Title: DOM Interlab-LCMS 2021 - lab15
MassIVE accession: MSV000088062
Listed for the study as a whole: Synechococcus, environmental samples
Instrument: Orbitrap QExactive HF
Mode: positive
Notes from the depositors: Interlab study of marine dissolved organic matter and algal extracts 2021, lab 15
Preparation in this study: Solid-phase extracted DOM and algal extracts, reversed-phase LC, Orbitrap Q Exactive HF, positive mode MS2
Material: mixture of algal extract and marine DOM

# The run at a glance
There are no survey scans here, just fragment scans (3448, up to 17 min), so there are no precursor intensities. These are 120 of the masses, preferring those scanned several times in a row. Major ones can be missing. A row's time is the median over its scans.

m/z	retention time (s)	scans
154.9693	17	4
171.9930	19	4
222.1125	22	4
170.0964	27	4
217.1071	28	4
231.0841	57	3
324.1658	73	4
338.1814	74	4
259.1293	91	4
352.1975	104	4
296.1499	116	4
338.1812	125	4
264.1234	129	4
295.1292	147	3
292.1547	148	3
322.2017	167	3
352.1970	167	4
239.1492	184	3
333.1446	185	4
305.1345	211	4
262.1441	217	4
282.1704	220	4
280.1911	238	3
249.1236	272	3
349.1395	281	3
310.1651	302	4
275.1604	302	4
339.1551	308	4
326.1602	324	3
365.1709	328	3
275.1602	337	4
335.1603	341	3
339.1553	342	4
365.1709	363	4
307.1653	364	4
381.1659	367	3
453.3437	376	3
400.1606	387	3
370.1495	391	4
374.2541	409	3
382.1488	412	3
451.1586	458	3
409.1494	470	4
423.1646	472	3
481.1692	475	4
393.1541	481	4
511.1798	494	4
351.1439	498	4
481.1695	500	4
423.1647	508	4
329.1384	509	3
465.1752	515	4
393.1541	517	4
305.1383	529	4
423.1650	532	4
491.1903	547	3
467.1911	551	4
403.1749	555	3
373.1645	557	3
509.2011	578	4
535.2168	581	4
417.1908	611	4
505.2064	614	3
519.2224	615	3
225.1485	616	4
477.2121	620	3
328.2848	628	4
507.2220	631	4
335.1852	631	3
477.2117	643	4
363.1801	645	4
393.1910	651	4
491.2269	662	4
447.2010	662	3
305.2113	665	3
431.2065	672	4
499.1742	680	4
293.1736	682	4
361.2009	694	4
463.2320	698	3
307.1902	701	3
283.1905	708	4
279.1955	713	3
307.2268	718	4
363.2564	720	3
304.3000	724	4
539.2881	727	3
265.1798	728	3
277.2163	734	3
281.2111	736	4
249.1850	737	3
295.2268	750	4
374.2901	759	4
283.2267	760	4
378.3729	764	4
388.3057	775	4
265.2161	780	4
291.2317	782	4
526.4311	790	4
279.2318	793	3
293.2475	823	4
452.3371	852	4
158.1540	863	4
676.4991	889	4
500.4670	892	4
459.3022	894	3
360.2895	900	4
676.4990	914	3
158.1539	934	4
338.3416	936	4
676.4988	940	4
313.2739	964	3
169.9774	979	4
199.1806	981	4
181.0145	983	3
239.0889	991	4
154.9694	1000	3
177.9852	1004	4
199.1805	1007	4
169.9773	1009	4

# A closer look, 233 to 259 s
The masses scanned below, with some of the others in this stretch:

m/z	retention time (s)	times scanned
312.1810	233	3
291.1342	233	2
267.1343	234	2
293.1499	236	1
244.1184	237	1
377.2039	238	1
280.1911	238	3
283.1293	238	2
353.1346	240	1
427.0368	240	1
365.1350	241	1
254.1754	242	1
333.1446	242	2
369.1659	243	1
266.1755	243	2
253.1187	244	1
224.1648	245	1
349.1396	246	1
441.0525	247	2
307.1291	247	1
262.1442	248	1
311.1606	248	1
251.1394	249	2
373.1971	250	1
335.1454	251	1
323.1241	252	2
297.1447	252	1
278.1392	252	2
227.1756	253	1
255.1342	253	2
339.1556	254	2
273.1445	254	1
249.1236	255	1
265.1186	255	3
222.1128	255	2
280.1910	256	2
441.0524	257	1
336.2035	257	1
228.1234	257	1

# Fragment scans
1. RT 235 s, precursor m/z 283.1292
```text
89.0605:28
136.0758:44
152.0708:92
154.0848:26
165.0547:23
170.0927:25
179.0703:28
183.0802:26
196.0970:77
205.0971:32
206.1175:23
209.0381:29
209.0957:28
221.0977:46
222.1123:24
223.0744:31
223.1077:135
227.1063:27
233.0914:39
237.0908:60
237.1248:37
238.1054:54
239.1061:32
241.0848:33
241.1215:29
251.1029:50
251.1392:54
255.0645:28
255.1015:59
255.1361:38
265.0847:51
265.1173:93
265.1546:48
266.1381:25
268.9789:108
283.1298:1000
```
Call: Ion formula probably C13H19N2O5+.

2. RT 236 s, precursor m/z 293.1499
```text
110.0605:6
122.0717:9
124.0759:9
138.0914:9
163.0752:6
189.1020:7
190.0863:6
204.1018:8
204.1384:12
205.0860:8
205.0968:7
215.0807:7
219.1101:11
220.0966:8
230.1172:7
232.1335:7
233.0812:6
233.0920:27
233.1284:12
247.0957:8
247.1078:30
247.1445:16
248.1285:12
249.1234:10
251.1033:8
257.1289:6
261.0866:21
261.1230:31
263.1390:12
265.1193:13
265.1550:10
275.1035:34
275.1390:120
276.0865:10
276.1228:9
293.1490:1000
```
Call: Ion formula C15H21N2O4+; adduct and structure open.
Peak assignments:
  110.0605 = C6H8NO+
  124.0759 = C7H10NO+
  138.0914 = C8H12NO+
  163.0752 = C10H11O2+
  189.1020 = C11H13N2O+
  190.0863 = C11H12NO2+
  204.1018 = C12H14NO2+ (C3H7NO2 lost)
  204.1384 = C13H18NO+ (C2H3NO3 lost)
  205.0860 = C12H13O3+ (C3H8N2O lost)
  205.0968 = C11H13N2O2+ (C4H8O2 lost)
  220.0966 = C12H14NO3+ (C3H7NO lost)
  230.1172 = C14H16NO2+ (CH5NO2 lost)
  232.1335 = C14H18NO2+ (CH3NO2 lost)
  233.0812 = C13H13O4+ (C2H8N2 lost)
  233.0920 = C12H13N2O3+ (C3H8O lost)
  233.1284 = C13H17N2O2+ (C2H4O2 lost)
  247.1078 = C13H15N2O3+ (C2H6O lost)
  247.1445 = C14H19N2O2+ (CH2O2 lost)
  248.1285 = C14H18NO3+ (CH3NO lost)
  249.1234 = C13H17N2O3+ (C2H4O lost)
  251.1033 = C12H15N2O4+ (C3H6 lost)
  257.1289 = C15H17N2O2+ (2 H2O lost)
  261.1230 = C14H17N2O3+ (CH4O lost)
  263.1390 = C14H19N2O3+ (CH2O lost)
  265.1193 = C13H17N2O4+ (C2H4 lost)
  265.1550 = C14H21N2O3+ (CO lost)
  275.1390 = C15H19N2O3+ (H2O lost)
  276.1228 = C15H18NO4+ (NH3 lost)
  293.1490 = C15H21N2O4+ precursor

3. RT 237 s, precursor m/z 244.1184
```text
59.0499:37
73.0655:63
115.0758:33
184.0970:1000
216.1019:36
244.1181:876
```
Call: Best formula C11H17NO5 as [M+H]+; not identified further.
Peak assignments:
  73.0655 = C4H9O+
  184.0970 = C9H14NO3+ (C2H4O2 lost)
  244.1181 = C11H18NO5+ precursor

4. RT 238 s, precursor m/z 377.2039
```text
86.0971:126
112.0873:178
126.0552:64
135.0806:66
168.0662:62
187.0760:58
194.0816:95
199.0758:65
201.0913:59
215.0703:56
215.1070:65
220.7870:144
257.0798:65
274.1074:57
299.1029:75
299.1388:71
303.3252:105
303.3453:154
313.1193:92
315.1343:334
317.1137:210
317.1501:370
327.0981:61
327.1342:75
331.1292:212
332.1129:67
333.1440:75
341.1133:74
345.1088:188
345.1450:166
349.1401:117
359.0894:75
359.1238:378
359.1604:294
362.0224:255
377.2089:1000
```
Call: By mass alone: 168.0662 C8H10NO3+, 135.0806 C9H11O+, 126.0552 C6H8NO2+, 112.0873 C5H10N3+, 86.0971 C5H12N+. Commonly read as 86.0971 (leucine or isoleucine immonium), though other structures fit.

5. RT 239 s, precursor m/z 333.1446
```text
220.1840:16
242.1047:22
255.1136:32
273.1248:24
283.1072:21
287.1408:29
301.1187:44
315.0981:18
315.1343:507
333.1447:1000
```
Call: Ion formula C17H21N2O5+; adduct and structure open.
Peak assignments:
  255.1136 = C15H15N2O2+ (C2H6O3 lost)
  273.1248 = C15H17N2O3+ (C2H4O2 lost)
  283.1072 = C16H15N2O3+
  301.1187 = C16H17N2O4+ (CH4O lost)
  315.1343 = C17H19N2O4+ (H2O lost)
  333.1447 = C17H21N2O5+ precursor

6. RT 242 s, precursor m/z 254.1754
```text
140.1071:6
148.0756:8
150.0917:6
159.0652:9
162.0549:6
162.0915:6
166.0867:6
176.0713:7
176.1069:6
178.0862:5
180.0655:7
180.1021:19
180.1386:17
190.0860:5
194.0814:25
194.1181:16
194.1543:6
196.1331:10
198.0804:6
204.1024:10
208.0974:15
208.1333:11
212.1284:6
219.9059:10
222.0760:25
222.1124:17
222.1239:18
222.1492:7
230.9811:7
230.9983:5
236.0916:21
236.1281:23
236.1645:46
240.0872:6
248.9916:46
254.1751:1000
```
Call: Ion formula probably C14H24NO3+. This spectrum alone may not be enough to confirm it.

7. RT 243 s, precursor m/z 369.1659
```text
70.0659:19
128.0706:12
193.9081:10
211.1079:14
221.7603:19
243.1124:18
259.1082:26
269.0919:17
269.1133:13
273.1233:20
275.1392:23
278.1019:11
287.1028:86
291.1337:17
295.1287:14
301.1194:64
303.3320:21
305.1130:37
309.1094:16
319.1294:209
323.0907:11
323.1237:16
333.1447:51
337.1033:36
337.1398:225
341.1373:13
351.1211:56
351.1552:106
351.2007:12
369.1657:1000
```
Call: Likely formula C17H24N2O7 ([M+H]+, ion C17H25N2O7+).
Peak assignments:
  70.0659 = C4H8N+
  128.0706 = C6H10NO2+
  211.1079 = C10H15N2O3+
  243.1124 = C14H15N2O2+
  259.1082 = C14H15N2O3+
  269.0919 = C15H13N2O3+
  269.1133 = C12H17N2O5+
  273.1233 = C15H17N2O3+
  275.1392 = C15H19N2O3+ (C2H6O4 lost)
  278.1019 = C14H16NO5+ (C3H9NO2 lost)
  287.1028 = C15H15N2O4+
  291.1337 = C15H19N2O4+ (C2H6O3 lost)
  295.1287 = C14H19N2O5+ (C3H6O2 lost)
  301.1194 = C16H17N2O4+
  305.1130 = C15H17N2O5+
  309.1094 = C14H17N2O6+ (C3H8O lost)
  319.1294 = C16H19N2O5+
  323.1237 = C15H19N2O6+ (C2H6O lost)
  333.1447 = C17H21N2O5+ (2 H2O lost)
  337.1398 = C16H21N2O6+ (CH4O lost)
  351.1552 = C17H23N2O6+ (H2O lost)
  369.1657 = C17H25N2O7+ precursor

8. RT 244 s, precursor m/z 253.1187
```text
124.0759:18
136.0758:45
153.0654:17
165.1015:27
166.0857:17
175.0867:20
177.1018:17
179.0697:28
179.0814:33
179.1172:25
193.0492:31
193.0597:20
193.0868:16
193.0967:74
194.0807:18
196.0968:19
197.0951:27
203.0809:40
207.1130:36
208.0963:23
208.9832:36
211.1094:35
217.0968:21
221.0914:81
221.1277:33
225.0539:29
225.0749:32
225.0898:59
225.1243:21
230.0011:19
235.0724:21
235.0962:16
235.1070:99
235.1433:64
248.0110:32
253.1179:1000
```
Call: Ion formula C12H17N2O4+; adduct and structure open. This ion alone may not settle the call.

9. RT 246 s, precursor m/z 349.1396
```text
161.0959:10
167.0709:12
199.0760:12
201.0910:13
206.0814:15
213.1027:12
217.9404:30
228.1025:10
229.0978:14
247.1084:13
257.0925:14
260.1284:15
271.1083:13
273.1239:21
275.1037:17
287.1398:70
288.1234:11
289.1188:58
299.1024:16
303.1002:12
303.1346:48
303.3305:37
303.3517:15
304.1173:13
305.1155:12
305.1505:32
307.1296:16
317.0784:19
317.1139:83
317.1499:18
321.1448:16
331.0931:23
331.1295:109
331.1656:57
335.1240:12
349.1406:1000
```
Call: Ion formula C17H21N2O6+; adduct and structure open.
Peak assignments:
  161.0959 = C11H13O+
  167.0709 = C9H11O3+
  199.0760 = C13H11O2+
  201.0910 = C13H13O2+
  206.0814 = C11H12NO3+
  213.1027 = C13H13N2O+
  228.1025 = C14H14NO2+
  229.0978 = C13H13N2O2+
  247.1084 = C13H15N2O3+
  257.0925 = C14H13N2O3+ (C3H8O3 lost)
  260.1284 = C15H18NO3+ (C2H3NO3 lost)
  271.1083 = C15H15N2O3+ (C2H6O3 lost)
  273.1239 = C15H17N2O3+ (C2H4O3 lost)
  275.1037 = C14H15N2O4+ (C3H6O2 lost)
  287.1398 = C16H19N2O3+ (CH2O3 lost)
  288.1234 = C16H18NO4+ (CH3NO2 lost)
  289.1188 = C15H17N2O4+ (C2H4O2 lost)
  299.1024 = C16H15N2O4+
  303.1346 = C16H19N2O4+ (CH2O2 lost)
  305.1505 = C16H21N2O4+ (CO2 lost)
  307.1296 = C15H19N2O5+ (C2H2O lost)
  317.1139 = C16H17N2O5+ (CH4O lost)
  321.1448 = C16H21N2O5+ (CO lost)
  331.1295 = C17H19N2O5+ (H2O lost)
  335.1240 = C16H19N2O6+ (CH2 lost)
  349.1406 = C17H21N2O6+ precursor

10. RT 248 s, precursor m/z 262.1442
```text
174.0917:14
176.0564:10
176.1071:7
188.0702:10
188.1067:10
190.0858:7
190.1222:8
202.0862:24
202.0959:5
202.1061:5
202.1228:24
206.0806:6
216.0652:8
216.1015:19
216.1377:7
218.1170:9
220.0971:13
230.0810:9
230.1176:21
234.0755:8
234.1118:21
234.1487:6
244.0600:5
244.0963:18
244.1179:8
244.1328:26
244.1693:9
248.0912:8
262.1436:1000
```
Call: Ion formula C15H20NO3+; adduct and structure open.
Peak assignments:
  174.0917 = C11H12NO+ (C4H8O2 lost)
  176.1071 = C11H14NO+ (C4H6O2 lost)
  188.0702 = C11H10NO2+ (C4H10O lost)
  188.1067 = C12H14NO+ (C3H6O2 lost)
  190.0858 = C11H12NO2+ (C4H8O lost)
  190.1222 = C12H16NO+ (C3H4O2 lost)
  202.0862 = C12H12NO2+ (C3H8O lost)
  202.1228 = C13H16NO+ (C2H4O2 lost)
  206.0806 = C11H12NO3+ (C4H8 lost)
  216.1015 = C13H14NO2+ (C2H6O lost)
  218.1170 = C13H16NO2+ (C2H4O lost)
  220.0971 = C12H14NO3+ (C3H6 lost)
  230.1176 = C14H16NO2+ (CH4O lost)
  234.1487 = C14H20NO2+ (CO lost)
  244.1328 = C15H18NO2+ (H2O lost)
  262.1436 = C15H20NO3+ precursor

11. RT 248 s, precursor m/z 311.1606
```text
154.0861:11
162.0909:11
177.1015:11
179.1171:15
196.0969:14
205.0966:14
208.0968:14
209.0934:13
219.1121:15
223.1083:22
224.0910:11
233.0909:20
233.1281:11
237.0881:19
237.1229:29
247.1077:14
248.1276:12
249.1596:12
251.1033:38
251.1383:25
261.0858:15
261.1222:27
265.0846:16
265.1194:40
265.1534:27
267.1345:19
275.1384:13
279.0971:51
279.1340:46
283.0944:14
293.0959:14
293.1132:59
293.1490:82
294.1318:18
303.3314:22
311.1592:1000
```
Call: Ion formula C15H23N2O5+; adduct and structure open. This ion alone may not settle the call.
Peak assignments:
  154.0861 = C8H12NO2+
  162.0909 = C10H12NO+
  196.0969 = C10H14NO3+
  205.0966 = C11H13N2O2+
  208.0968 = C11H14NO3+
  209.0934 = C10H13N2O3+
  223.1083 = C11H15N2O3+ (C4H8O2 lost)
  233.1281 = C13H17N2O2+ (C2H6O3 lost)
  237.0881 = C11H13N2O4+ (C4H10O lost)
  237.1229 = C12H17N2O3+ (C3H6O2 lost)
  247.1077 = C13H15N2O3+
  249.1596 = C14H21N2O2+ (CH2O3 lost)
  251.1033 = C12H15N2O4+ (C3H8O lost)
  265.1194 = C13H17N2O4+ (C2H6O lost)
  267.1345 = C13H19N2O4+ (C2H4O lost)
  279.1340 = C14H19N2O4+ (CH4O lost)
  293.1490 = C15H21N2O4+ (H2O lost)
  311.1592 = C15H23N2O5+ precursor

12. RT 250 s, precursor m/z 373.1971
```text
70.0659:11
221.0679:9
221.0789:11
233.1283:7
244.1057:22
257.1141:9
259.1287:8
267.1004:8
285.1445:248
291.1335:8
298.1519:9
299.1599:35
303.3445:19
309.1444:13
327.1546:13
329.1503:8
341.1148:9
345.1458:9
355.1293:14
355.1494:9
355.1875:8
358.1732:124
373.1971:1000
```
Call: Likely formula C17H28N2O7 ([M+H]+, ion C17H29N2O7+). Likely class: Carboxylic acids and derivatives.
Peak assignments:
  70.0659 = C4H8N+
  285.1445 = C13H21N2O5+ (C4H8O2 lost)
  299.1599 = C14H23N2O5+ (C3H6O2 lost)
  309.1444 = C15H21N2O5+
  327.1546 = C15H23N2O6+ (C2H6O lost)
  358.1732 = C16H26N2O7+•
  373.1971 = C17H29N2O7+ precursor

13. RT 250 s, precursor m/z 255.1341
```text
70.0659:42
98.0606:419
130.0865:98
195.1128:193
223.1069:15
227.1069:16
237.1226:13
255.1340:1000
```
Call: Likely formula C12H18N2O4 ([M+H]+, ion C12H19N2O4+).
Chance of each structure for C12H18N2O4 [M+H]+:
  COC(=O)C1CCCN1C(=O)C1CCCC(=O)N1 (0.10)
  something else (0.90)
Peak assignments:
  70.0659 = C4H8N+
  98.0606 = C5H8NO+
  130.0865 = C6H12NO2+
  195.1128 = C10H15N2O2+ (C2H4O2 lost)
  255.1340 = C12H19N2O4+ precursor

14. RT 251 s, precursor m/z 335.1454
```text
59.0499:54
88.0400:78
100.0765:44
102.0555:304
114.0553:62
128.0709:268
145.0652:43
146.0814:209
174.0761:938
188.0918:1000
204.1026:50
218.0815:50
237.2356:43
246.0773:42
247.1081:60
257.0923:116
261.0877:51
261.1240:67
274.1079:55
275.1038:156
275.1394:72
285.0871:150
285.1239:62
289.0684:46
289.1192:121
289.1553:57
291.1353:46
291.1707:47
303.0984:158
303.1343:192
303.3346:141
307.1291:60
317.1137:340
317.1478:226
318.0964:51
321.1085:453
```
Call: By mass alone: 146.0814 C6H12NO3+, 128.0709 C6H10NO2+, 114.0553 C5H8NO2+, 102.0555 C4H8NO2+, 88.0400 C3H6NO2+, 59.0499 C3H7O+.

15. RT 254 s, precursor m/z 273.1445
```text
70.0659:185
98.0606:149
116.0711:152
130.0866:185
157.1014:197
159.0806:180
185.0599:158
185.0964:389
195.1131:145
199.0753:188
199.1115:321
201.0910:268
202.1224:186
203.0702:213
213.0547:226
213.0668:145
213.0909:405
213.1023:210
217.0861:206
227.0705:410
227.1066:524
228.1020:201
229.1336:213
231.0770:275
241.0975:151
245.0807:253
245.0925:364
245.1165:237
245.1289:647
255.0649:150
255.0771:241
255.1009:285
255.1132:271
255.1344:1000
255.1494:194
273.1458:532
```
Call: Ion formula probably C12H21N2O5+.

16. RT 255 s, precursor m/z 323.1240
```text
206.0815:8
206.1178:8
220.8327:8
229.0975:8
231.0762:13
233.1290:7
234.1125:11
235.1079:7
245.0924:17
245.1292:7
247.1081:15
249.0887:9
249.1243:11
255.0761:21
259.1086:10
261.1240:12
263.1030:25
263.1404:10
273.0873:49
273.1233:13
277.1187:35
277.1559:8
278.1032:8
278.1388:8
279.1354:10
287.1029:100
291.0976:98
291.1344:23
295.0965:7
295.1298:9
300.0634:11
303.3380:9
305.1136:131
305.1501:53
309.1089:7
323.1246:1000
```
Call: Likely formula C15H18N2O6 ([M+H]+, ion C15H19N2O6+).
Peak assignments:
  206.0815 = C11H12NO3+
  206.1178 = C12H16NO2+
  229.0975 = C13H13N2O2+ (C2H6O4 lost)
  231.0762 = C12H11N2O3+ (C3H8O3 lost)
  233.1290 = C13H17N2O2+ (C2H2O4 lost)
  234.1125 = C13H16NO3+ (C2H3NO3 lost)
  235.1079 = C12H15N2O3+ (C3H4O3 lost)
  245.0924 = C13H13N2O3+ (C2H6O3 lost)
  245.1292 = C14H17N2O2+ (CH2O4 lost)
  247.1081 = C13H15N2O3+ (C2H4O3 lost)
  249.1243 = C13H17N2O3+ (C2H2O3 lost)
  255.0761 = C14H11N2O3+
  259.1086 = C14H15N2O3+ (CH2O2 + H2O lost)
  261.1240 = C14H17N2O3+ (CH2O3 lost)
  263.1030 = C13H15N2O4+ (C2H4O2 lost)
  273.0873 = C14H13N2O4+
  277.1187 = C14H17N2O4+ (CH2O2 lost)
  278.1032 = C14H16NO5+ (CH3NO lost)
  279.1354 = C14H19N2O4+ (CO2 lost)
  287.1029 = C15H15N2O4+ (2 H2O lost)
  291.0976 = C14H15N2O5+ (CH4O lost)
  295.1298 = C14H19N2O5+ (CO lost)
  305.1136 = C15H17N2O5+ (H2O lost)
  309.1089 = C14H17N2O6+ (CH2 lost)
  323.1246 = C15H19N2O6+ precursor

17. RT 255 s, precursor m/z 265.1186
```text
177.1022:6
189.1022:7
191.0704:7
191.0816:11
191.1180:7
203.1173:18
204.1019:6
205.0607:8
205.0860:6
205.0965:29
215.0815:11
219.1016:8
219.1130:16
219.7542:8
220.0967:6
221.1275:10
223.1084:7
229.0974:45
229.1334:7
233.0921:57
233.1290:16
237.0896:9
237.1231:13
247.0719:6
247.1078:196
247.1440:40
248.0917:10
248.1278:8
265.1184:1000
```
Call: Ion formula C13H17N2O4+; adduct and structure open.
Peak assignments:
  191.0816 = C10H11N2O2+ (C3H6O2 lost)
  203.1173 = C12H15N2O+ (CH2O3 lost)
  205.0607 = C10H9N2O3+ (C3H8O lost)
  215.0815 = C12H11N2O2+
  219.1130 = C12H15N2O2+ (CH2O2 lost)
  229.0974 = C13H13N2O2+ (2 H2O lost)
  233.0921 = C12H13N2O3+ (CH4O lost)
  237.1231 = C12H17N2O3+ (CO lost)
  247.1078 = C13H15N2O3+ (H2O lost)
  248.0917 = C13H14NO4+ (NH3 lost)
  265.1184 = C13H17N2O4+ precursor

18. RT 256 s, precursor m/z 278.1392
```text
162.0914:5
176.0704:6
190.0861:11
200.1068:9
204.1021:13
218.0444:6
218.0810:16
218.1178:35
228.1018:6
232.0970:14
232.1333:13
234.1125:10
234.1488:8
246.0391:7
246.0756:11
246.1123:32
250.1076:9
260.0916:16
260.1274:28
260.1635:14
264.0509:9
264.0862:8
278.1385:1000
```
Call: Ion formula C15H20NO4+; adduct and structure open.
Peak assignments:
  162.0914 = C10H12NO+
  176.0704 = C10H10NO2+
  190.0861 = C11H12NO2+ (C4H8O2 lost)
  200.1068 = C13H14NO+ (C2H6O3 lost)
  204.1021 = C12H14NO2+ (C3H6O2 lost)
  218.0810 = C12H12NO3+ (C3H8O lost)
  218.1178 = C13H16NO2+ (C2H4O2 lost)
  228.1018 = C14H14NO2+
  232.0970 = C13H14NO3+ (C2H6O lost)
  232.1333 = C14H18NO2+ (CH2O2 lost)
  234.1125 = C13H16NO3+ (C2H4O lost)
  234.1488 = C14H20NO2+ (CO2 lost)
  246.1123 = C14H16NO3+ (CH4O lost)
  250.1076 = C13H16NO4+ (C2H4 lost)
  278.1385 = C15H20NO4+ precursor

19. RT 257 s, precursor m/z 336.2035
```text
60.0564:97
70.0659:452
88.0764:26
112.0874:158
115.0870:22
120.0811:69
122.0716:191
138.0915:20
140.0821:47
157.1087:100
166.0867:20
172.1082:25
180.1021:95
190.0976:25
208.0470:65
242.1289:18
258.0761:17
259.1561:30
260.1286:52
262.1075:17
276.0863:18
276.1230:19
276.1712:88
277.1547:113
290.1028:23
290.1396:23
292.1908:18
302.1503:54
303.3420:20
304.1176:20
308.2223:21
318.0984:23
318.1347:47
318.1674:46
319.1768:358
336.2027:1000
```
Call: Likely formula C16H25N5O3 ([M+H]+, ion C16H26N5O3+).
Peak assignments:
  70.0659 = C4H8N+
  88.0764 = C4H10NO+
  112.0874 = C5H10N3+
  115.0870 = C5H11N2O+
  120.0811 = C8H10N+
  122.0716 = C6H8N3+
  138.0915 = C8H12NO+
  140.0821 = C6H10N3O+
  157.1087 = C6H13N4O+
  166.0867 = C9H12NO2+
  172.1082 = C7H14N3O2+
  180.1021 = C10H14NO2+
  190.0976 = C10H12N3O+
  208.0470 = C7H6N5O3+
  242.1289 = C14H16N3O+
  259.1561 = C14H19N4O+ (C2H7NO2 lost)
  276.1712 = C15H22N3O2+ (CH4N2O lost)
  277.1547 = C15H21N2O3+ (CH5N3 lost)
  319.1768 = C16H23N4O3+ (NH3 lost)
  336.2027 = C16H26N5O3+ precursor

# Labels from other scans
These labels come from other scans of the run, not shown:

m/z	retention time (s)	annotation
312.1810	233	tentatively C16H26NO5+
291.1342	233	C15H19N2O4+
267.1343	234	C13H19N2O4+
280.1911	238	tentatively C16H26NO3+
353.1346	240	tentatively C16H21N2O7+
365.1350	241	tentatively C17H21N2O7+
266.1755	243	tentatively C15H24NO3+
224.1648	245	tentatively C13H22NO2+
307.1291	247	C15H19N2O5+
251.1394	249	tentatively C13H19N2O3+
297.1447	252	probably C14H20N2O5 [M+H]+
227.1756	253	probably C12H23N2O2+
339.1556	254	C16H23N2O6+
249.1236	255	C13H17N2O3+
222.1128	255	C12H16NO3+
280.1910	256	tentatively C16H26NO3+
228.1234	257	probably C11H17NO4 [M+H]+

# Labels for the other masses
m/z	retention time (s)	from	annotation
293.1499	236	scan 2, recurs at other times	C15H21N2O4+ (perhaps background, or a peak's tail)
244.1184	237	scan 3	probably C11H17NO5 [M+H]+
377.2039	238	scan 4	unassigned
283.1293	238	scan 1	tentatively C13H19N2O5+
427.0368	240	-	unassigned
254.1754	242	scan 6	tentatively C14H24NO3+
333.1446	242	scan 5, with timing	probably [M+H-2H2O]+ of the molecule that gives 369.1659 (C17H24N2O7)
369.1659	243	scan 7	probably C17H24N2O7 [M+H]+
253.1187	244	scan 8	probably C12H17N2O4+
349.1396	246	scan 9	C17H21N2O6+
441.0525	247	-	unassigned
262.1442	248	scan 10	C15H20NO3+
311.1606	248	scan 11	probably C15H23N2O5+
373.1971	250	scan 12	probably C17H28N2O7 [M+H]+
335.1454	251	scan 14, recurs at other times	unassigned (perhaps background, or a peak's tail)
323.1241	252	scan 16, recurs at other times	probably C15H18N2O6 [M+H]+ (perhaps background, or a peak's tail)
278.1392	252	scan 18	C15H20NO4+
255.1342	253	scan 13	probably C12H18N2O4 [M+H]+
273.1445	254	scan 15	tentatively C12H21N2O5+
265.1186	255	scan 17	C13H17N2O4+
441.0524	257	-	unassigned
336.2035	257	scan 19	probably C16H25N5O3 [M+H]+

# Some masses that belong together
- At 243 s, 2 masses probably come from one molecule, C17H24N2O7: 369.1659 [M+H]+ and 333.1446 [M+H-2H2O]+.